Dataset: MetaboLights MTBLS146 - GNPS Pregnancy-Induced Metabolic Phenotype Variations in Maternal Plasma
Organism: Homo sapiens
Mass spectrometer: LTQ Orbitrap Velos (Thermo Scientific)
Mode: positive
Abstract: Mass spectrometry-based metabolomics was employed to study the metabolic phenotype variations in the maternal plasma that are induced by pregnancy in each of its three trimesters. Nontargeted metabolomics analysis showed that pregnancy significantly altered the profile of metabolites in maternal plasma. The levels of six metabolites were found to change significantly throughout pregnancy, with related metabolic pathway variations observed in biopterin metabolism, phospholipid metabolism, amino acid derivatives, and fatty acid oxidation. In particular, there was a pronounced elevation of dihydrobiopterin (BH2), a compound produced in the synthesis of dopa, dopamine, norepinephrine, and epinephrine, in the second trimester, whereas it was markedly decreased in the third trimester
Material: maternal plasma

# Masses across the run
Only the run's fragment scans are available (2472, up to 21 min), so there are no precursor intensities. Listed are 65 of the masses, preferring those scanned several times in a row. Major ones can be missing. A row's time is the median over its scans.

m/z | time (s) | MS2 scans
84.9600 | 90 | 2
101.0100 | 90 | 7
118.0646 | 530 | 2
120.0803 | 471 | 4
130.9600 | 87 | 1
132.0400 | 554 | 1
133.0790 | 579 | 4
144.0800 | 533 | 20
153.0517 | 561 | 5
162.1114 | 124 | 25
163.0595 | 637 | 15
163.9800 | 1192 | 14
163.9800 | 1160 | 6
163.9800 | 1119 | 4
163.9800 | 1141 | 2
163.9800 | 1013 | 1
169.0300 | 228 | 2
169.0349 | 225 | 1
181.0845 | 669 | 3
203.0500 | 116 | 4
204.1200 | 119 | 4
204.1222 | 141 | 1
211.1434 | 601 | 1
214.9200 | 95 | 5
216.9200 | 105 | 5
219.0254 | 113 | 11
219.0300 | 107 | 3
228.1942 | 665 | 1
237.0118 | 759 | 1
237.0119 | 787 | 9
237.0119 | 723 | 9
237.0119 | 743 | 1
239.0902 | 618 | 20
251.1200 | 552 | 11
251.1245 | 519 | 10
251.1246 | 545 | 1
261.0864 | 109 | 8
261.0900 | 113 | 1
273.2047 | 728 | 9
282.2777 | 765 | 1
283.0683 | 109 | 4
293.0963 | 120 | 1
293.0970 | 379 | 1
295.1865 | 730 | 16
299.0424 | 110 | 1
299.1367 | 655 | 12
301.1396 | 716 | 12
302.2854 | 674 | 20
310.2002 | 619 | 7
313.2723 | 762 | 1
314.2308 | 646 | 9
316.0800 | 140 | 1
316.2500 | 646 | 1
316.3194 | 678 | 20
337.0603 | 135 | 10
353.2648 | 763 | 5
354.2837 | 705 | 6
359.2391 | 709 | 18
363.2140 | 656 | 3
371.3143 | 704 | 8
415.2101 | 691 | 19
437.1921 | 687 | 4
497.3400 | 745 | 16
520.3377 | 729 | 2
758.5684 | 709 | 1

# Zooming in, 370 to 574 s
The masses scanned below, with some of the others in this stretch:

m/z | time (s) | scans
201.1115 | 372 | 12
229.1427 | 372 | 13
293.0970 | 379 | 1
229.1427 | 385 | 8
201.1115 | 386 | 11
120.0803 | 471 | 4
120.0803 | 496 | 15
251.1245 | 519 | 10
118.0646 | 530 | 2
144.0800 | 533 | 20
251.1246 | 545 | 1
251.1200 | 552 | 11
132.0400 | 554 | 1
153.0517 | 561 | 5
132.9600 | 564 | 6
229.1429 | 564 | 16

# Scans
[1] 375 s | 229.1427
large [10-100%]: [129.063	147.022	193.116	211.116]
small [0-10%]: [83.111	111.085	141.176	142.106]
Ion formula probably C12H21O4+. This scan alone may not settle the call. Much of the strong signal is not assigned to this ion.

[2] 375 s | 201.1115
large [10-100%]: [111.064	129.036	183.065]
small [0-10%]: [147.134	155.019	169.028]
Ion formula probably C10H17O4+. This scan alone may not settle the call. Much of the strong signal is not assigned to this ion.

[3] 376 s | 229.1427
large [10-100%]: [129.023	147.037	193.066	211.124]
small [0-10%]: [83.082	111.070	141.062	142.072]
Ion formula probably C12H21O4+. This scan alone may not settle the call. Much of the strong signal is not assigned to this ion.

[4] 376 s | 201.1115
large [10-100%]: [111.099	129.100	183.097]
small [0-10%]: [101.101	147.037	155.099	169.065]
Ion formula probably C10H17O4+. This scan alone may not settle the call. Much of the strong signal is not assigned to this ion.

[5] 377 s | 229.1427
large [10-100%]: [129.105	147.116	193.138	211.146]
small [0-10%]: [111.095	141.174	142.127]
Ion formula probably C12H21O4+. This scan alone may not settle the call. Much of the strong signal is not assigned to this ion.

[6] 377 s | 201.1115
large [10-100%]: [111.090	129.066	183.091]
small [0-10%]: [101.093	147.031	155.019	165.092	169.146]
Ion formula probably C10H17O4+. This scan alone may not settle the call. Much of the strong signal is not assigned to this ion.

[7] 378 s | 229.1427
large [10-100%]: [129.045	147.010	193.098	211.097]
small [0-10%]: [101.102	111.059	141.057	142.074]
Ion formula probably C12H21O4+. This scan alone may not settle the call. Much of the strong signal is not assigned to this ion.

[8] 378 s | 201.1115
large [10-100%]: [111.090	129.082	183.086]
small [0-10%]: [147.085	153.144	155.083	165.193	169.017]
Ion formula probably C10H17O4+. This scan alone may not settle the call. Much of the strong signal is not assigned to this ion.

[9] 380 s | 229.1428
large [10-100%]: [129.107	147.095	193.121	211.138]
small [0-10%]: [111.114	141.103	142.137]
Ion formula probably C12H21O4+. This scan alone may not settle the call. Much of the strong signal is not assigned to this ion.

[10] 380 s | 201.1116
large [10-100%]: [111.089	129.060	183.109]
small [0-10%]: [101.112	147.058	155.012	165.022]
Ion formula probably C10H17O4+. This scan alone may not settle the call. Much of the strong signal is not assigned to this ion.

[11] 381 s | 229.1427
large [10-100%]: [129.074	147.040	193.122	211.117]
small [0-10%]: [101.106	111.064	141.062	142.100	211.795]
Ion formula probably C12H21O4+. This scan alone may not settle the call. Much of the strong signal is not assigned to this ion.

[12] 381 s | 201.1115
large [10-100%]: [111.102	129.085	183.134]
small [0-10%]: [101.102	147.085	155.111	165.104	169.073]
Ion formula probably C10H17O4+. This scan alone may not settle the call. Much of the strong signal is not assigned to this ion.

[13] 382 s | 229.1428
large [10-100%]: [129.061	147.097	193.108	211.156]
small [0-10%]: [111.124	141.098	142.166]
Ion formula probably C12H21O4+. This scan alone may not settle the call. Much of the strong signal is not assigned to this ion.

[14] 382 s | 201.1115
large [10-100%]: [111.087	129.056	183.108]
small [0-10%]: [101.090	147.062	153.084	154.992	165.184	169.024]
Ion formula probably C10H17O4+. This scan alone may not settle the call. Much of the strong signal is not assigned to this ion.

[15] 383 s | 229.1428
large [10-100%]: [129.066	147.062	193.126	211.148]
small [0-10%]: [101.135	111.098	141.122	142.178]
Composition C12H21O4+; not identified further. This scan alone may not settle the call. Much of the strong signal is not assigned to this ion.

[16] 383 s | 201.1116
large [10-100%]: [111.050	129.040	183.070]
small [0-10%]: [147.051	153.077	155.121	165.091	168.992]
Ion formula probably C10H17O4+. This scan alone may not settle the call. Much of the strong signal is not assigned to this ion.

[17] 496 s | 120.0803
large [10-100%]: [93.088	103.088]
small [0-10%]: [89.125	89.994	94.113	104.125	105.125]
Ion formula probably C8H10N+. This scan alone may not settle the call. Much of the strong signal is not assigned to this ion.

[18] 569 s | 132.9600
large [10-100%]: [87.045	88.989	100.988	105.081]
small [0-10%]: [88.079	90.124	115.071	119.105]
Reads as inorganic or metal-containing ion. This scan alone may not settle the call. Estimated probability 0.78.

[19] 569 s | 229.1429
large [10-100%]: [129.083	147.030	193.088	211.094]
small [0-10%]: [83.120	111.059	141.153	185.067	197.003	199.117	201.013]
Ion formula probably C12H21O4+. This scan alone may not settle the call. Much of the strong signal is not assigned to this ion.

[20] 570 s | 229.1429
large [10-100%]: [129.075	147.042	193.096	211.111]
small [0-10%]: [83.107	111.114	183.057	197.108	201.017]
Composition C12H21O4+; not identified further. This scan alone may not settle the call. Much of the strong signal is not assigned to this ion.

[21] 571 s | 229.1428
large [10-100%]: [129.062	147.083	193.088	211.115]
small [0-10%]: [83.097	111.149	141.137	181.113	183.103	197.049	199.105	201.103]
Ion formula probably C12H21O4+. This scan alone may not settle the call. Much of the strong signal is not assigned to this ion.

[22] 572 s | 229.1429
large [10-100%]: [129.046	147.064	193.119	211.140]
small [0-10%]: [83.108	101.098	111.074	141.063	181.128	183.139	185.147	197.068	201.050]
Ion formula probably C12H21O4+. This scan alone may not settle the call. Much of the strong signal is not assigned to this ion.

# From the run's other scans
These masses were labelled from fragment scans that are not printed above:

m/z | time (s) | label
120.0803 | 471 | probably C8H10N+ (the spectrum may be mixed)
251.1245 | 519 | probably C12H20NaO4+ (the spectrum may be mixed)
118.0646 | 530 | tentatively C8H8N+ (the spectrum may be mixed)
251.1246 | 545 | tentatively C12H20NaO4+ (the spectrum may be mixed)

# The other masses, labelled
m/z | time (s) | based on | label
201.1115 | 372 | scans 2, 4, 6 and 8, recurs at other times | tentatively C10H17O4+ (the spectrum may be mixed) (perhaps background, or a peak's tail)
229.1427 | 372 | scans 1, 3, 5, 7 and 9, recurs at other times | tentatively C12H21O4+ (the spectrum may be mixed) (perhaps background, or a peak's tail)
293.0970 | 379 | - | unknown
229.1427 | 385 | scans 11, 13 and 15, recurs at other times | tentatively C12H21O4+ (the spectrum may be mixed) (perhaps background, or a peak's tail)
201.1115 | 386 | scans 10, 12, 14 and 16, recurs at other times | tentatively C10H17O4+ (the spectrum may be mixed) (perhaps background, or a peak's tail)
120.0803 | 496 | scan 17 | tentatively C8H10N+ (the spectrum may be mixed)
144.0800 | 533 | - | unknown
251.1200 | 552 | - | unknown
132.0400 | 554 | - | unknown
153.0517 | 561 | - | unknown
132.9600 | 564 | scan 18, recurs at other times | probably an inorganic or metal-containing ion (perhaps background, or a peak's tail)
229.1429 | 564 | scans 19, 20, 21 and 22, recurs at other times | tentatively C12H21O4+ (the spectrum may be mixed) (perhaps background, or a peak's tail)